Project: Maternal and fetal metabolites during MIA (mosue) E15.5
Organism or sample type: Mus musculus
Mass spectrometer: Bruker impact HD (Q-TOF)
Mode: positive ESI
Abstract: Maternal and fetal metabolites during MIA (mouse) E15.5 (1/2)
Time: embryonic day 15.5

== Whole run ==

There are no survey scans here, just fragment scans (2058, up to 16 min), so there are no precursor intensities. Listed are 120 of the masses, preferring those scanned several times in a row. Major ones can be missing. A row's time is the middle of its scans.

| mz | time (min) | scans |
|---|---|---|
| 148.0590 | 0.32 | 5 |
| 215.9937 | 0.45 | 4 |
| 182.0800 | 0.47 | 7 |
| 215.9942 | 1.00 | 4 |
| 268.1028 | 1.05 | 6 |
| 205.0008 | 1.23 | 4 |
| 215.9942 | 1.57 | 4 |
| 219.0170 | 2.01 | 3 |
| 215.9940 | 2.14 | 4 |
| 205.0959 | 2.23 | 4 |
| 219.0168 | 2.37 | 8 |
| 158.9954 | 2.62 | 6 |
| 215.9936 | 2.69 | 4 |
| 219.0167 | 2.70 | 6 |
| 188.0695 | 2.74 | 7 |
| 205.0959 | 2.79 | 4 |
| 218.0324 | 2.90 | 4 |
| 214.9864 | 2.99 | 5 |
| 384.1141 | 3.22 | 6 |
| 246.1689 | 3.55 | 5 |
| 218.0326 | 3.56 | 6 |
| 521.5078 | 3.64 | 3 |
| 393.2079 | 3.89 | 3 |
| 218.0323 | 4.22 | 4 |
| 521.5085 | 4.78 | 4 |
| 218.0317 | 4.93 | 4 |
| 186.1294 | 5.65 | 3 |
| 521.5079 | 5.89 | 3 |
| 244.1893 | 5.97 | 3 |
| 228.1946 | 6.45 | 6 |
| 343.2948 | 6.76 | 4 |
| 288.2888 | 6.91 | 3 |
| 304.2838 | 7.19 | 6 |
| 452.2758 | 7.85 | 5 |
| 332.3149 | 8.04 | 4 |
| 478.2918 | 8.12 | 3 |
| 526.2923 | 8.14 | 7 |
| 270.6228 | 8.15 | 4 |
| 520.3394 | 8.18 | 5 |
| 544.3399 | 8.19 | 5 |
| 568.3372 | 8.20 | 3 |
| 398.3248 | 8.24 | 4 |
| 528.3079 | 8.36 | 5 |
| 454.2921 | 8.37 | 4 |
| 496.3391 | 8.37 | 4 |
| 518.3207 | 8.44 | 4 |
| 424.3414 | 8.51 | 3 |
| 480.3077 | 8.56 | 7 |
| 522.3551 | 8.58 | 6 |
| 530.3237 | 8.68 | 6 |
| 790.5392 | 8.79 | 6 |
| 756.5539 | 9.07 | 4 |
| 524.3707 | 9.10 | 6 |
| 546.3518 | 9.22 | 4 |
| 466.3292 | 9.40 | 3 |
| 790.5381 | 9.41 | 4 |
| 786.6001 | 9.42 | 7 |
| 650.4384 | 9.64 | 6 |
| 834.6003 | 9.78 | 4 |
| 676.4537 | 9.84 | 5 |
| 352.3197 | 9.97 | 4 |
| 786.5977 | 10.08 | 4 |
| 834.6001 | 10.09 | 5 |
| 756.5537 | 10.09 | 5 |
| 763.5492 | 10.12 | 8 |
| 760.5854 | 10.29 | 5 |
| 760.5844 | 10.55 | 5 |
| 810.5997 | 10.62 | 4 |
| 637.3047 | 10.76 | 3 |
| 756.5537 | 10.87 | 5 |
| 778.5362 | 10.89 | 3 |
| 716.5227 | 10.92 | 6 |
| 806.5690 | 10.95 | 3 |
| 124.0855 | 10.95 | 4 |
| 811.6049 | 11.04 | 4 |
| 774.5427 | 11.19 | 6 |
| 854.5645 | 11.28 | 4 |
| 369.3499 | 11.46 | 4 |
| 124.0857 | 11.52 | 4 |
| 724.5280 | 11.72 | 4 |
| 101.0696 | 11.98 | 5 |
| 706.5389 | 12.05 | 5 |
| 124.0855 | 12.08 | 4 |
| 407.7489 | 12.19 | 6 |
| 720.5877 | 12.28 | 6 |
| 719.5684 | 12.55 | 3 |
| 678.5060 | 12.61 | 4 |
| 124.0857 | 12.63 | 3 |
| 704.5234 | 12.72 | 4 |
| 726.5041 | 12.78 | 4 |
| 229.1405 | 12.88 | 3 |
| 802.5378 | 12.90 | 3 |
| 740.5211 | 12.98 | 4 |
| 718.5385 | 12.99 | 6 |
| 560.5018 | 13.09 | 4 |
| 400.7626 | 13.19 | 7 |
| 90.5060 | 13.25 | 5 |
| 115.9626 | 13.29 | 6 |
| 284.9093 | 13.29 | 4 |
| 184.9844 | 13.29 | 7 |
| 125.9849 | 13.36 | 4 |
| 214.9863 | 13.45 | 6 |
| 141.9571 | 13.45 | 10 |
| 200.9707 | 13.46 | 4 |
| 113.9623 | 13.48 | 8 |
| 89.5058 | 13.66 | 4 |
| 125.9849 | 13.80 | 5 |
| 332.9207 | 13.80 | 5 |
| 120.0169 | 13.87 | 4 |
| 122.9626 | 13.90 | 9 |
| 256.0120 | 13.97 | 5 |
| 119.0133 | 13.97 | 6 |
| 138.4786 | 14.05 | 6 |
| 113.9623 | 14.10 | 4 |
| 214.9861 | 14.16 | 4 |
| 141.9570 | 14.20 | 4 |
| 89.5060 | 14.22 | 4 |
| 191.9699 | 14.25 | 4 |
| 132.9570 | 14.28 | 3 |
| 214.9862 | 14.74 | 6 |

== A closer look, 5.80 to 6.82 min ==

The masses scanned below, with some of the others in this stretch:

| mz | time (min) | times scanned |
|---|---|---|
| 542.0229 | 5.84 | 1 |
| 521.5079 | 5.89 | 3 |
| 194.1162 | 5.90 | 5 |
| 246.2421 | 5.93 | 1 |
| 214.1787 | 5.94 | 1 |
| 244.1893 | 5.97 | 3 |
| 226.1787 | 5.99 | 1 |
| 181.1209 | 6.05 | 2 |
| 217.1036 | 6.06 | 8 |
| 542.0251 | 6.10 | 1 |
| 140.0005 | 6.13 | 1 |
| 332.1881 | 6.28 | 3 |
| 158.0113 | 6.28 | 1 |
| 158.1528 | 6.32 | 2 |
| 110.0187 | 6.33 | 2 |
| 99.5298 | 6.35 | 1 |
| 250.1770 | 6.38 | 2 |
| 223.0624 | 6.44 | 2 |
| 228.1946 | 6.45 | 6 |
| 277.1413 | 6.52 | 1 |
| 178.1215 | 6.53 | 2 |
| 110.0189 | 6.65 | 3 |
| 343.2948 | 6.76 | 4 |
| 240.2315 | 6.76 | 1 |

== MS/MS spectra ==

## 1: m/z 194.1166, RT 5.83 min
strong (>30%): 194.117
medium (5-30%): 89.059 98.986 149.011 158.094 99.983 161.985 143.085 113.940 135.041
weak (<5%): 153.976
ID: Tentative composition C11H16NO2+. This scan alone may not settle the call.

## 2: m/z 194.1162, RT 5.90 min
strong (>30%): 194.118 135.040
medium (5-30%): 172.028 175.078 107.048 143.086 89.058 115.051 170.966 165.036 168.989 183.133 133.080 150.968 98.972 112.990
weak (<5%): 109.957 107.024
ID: Tentative composition C11H16NO2+. This scan alone may not settle the call.

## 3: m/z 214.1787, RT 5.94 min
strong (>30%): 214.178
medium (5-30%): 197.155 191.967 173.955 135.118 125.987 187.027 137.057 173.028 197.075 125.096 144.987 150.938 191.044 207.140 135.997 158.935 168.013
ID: Tentative composition C12H24NO2+.

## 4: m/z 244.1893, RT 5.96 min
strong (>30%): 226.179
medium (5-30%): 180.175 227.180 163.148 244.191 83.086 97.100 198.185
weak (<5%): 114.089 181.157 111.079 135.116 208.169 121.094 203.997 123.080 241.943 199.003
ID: Ion C13H26NO3+, likely [M+H]+ of C13H25NO3; structure open. This scan alone may not settle the call.
Possible structures for C13H25NO3 [M+H]+ (probability): N-Undecanoylglycine, CCCCCCCCCCC(=O)NCC(=O)O: 0.29; other: 0.71
Peak assignments: m/z 97.100 C7H13+ (C6H13NO3 lost); m/z 163.148 C12H19+; m/z 198.185 C12H24NO+ (CH2O2 lost); m/z 226.179 C13H24NO2+ (H2O lost); m/z 244.191 C13H26NO3+ precursor

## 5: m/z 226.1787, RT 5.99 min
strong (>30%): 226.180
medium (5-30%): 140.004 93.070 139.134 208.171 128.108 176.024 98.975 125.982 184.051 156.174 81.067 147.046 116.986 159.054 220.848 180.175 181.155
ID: Tentative composition C13H24NO2+. This ion alone may not settle the call.

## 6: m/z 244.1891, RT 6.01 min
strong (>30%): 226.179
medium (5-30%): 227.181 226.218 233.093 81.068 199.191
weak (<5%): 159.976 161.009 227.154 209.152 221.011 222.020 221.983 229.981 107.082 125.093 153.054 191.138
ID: Ion C13H26NO3+, likely [M+H]+ of C13H25NO3; structure open.
Peak assignments: m/z 209.152 C13H21O2+ (H2O + NH3 lost); m/z 226.179 C13H24NO2+ (H2O lost)

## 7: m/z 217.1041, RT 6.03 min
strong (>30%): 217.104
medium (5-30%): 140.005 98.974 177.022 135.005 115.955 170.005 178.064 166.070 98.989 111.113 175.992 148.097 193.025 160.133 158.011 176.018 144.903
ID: No formula scored well. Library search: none.

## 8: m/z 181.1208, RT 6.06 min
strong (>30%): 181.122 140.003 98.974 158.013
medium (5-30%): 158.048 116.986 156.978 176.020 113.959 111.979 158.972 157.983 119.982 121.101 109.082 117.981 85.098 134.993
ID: Losses from the precursor: C2H4O2 to 121.101. No formula scored well. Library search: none.

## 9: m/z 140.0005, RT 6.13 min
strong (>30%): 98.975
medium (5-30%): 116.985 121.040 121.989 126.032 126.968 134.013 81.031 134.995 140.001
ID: Tentative composition C2H6NO4S+. The call may need more than this one scan.
Peak assignments: m/z 98.975 H3O4S+ (C2H3N lost); m/z 121.989 C2H4NO3S+ (H2O lost); m/z 140.001 C2H6NO4S+ precursor

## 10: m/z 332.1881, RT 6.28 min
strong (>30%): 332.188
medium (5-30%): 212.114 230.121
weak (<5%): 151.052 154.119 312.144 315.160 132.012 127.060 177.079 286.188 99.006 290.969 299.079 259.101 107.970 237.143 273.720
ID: Losses from the precursor: NH3 to 315.160. No formula scored well. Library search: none.

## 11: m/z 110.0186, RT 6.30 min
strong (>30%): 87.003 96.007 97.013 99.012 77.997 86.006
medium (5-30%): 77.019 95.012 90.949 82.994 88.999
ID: Likely inorganic or metal-containing ion.

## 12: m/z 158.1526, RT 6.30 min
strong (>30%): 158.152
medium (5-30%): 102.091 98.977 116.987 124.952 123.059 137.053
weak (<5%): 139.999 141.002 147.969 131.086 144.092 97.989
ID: Losses from the precursor: C4H8 to 102.091. No formula scored well. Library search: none.

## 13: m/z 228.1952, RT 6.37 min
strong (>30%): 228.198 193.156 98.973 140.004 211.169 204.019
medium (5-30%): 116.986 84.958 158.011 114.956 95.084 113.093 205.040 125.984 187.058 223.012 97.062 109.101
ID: Losses from the precursor: NH3 to 211.169. No formula scored well. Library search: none.

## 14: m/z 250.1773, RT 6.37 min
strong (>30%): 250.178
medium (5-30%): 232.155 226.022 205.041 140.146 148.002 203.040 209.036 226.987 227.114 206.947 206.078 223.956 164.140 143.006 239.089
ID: The ion is C13H25NNaO2+. This ion alone may not settle the call.

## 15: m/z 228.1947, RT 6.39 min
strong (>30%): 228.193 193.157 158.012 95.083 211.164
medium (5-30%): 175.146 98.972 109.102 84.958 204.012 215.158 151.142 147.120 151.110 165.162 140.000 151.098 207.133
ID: The ion is C13H26NO2+.

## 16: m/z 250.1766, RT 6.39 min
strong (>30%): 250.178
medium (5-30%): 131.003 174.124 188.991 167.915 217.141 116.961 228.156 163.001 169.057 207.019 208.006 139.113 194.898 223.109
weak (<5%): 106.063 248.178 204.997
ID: Tentative composition C13H25NNaO2+. This ion alone may not settle the call.

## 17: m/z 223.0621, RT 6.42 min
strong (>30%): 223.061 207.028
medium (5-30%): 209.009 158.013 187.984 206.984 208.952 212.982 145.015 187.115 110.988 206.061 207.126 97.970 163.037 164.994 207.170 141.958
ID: Losses from the precursor: C6H6 to 145.015. No formula scored well. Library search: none.

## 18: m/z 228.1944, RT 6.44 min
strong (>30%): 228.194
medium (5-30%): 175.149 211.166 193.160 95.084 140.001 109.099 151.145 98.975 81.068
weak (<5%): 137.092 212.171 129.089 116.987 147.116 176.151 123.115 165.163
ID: The ion is C13H26NO2+. This scan alone may not settle the call.

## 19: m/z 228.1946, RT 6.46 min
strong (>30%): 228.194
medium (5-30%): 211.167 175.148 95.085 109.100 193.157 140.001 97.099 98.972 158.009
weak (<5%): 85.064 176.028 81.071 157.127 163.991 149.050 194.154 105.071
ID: The ion is C13H26NO2+. This scan alone may not settle the call.
Possible structures (probability): 2-[(6S)-6-methyloctyl]-2H-uran-5-one, CCC(C)CCCCCC1C=CC(=O)O1 as [M+NH4]+: 0.12; 2-nonyl-2H-furan-5-one, CCCCCCCCCC1C=CC(=O)O1 as [M+NH4]+: 0.04; 1-(heptan-2-ylamino)cyclopentane-1-carboxylic acid, CCCCCC(C)NC1(C(=O)O)CCCC1 as [M+H]+: 0.03; other: 0.81
Peak assignments: m/z 85.064 C5H9O+ (C8H17NO lost); m/z 95.085 C7H11+ (C6H15NO2 lost); m/z 109.100 C8H13+ (C5H13NO2 lost); m/z 175.148 C13H19+ (2 H2O + NH3 lost); m/z 193.157 C13H21O+ (H2O + NH3 lost); m/z 194.154 C12H20NO+; m/z 228.194 C13H26NO2+ precursor

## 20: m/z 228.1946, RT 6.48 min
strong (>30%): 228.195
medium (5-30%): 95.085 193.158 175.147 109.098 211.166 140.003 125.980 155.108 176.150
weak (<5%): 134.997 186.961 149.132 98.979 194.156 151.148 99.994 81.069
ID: The ion is C13H26NO2+.

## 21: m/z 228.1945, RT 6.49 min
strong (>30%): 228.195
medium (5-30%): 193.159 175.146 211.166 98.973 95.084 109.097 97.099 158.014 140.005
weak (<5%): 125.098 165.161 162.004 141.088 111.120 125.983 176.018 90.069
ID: The ion is C13H26NO2+.

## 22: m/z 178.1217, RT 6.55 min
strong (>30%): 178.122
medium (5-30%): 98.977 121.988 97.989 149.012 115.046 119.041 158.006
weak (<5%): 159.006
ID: Tentative composition C11H16NO+. This scan alone may not settle the call.

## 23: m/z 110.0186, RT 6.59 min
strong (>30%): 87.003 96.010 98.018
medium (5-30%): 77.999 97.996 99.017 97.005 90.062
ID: Likely inorganic or metal-containing ion. This scan alone may not settle the call.

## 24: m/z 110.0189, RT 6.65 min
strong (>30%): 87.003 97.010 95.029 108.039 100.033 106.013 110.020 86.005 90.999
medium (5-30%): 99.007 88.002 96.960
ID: Likely inorganic or metal-containing ion. This scan alone may not settle the call.

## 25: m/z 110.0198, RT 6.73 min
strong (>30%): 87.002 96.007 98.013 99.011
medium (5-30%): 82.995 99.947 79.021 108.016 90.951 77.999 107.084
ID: Likely inorganic or metal-containing ion. This scan alone may not settle the call.

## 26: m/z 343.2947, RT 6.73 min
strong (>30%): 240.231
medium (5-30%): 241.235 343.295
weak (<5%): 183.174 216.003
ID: The ion is C19H39N2O3+. Likely class: Carboxylic acids and derivatives.
Peak assignments: m/z 240.231 C15H30NO+ (C4H9NO2 lost); m/z 343.295 C19H39N2O3+ precursor

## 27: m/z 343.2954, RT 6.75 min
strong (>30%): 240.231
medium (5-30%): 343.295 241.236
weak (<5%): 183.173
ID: The ion is C19H39N2O3+. Likely class: Carboxylic acids and derivatives.
Peak assignments: m/z 240.231 C15H30NO+ (C4H9NO2 lost); m/z 343.295 C19H39N2O3+ precursor

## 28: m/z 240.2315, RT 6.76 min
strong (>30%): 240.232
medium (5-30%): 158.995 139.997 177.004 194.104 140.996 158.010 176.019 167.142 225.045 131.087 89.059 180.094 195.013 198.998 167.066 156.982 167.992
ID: No formula scored well. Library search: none.

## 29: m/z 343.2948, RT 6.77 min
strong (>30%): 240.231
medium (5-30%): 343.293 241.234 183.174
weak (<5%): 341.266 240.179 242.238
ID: The ion is C19H39N2O3+. This scan alone may not settle the call.
Peak assignments: m/z 183.174 C12H23O+ (C7H16N2O2 lost); m/z 240.231 C15H30NO+ (C4H9NO2 lost); m/z 343.293 C19H39N2O3+ precursor

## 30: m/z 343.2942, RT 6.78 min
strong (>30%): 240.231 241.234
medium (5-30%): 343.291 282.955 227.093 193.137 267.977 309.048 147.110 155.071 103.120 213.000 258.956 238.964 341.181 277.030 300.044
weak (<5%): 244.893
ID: Tentative composition C19H39N2O3+. Likely class: Carboxylic acids and derivatives.
Peak assignments: m/z 240.231 C15H30NO+ (C4H9NO2 lost); m/z 343.291 C19H39N2O3+ precursor

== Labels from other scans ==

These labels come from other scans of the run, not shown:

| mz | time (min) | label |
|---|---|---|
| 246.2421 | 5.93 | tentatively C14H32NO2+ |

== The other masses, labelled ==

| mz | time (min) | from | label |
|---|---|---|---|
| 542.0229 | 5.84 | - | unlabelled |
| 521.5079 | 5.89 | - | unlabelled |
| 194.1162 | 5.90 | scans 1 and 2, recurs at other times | tentatively C11H16NO2+ (perhaps background, or a peak's tail) |
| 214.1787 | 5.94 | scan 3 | tentatively C12H24NO2+ |
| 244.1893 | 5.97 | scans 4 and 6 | probably C13H25NO3 [M+H]+ |
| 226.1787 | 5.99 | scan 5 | tentatively C13H24NO2+ |
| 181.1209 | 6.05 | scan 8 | unlabelled |
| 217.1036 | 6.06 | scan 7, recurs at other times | unlabelled (perhaps background, or a peak's tail) |
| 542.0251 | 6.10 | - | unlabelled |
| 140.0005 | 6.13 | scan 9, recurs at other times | tentatively C2H6NO4S+ (perhaps background, or a peak's tail) |
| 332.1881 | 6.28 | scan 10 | unlabelled |
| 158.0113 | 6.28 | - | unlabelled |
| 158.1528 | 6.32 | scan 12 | unlabelled |
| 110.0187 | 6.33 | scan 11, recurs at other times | probably an inorganic or metal-containing ion (perhaps background, or a peak's tail) |
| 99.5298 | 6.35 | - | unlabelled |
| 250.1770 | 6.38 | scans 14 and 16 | probably C13H25NNaO2+ |
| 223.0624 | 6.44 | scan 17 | unlabelled |
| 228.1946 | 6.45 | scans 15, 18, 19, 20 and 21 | probably C13H26NO2+ |
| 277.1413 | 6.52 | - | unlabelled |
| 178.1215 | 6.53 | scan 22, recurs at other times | tentatively C11H16NO+ (perhaps background, or a peak's tail) |
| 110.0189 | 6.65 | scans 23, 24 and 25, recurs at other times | probably an inorganic or metal-containing ion (perhaps background, or a peak's tail) |
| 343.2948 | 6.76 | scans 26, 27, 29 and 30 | C19H39N2O3+ |
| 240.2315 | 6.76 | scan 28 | unlabelled |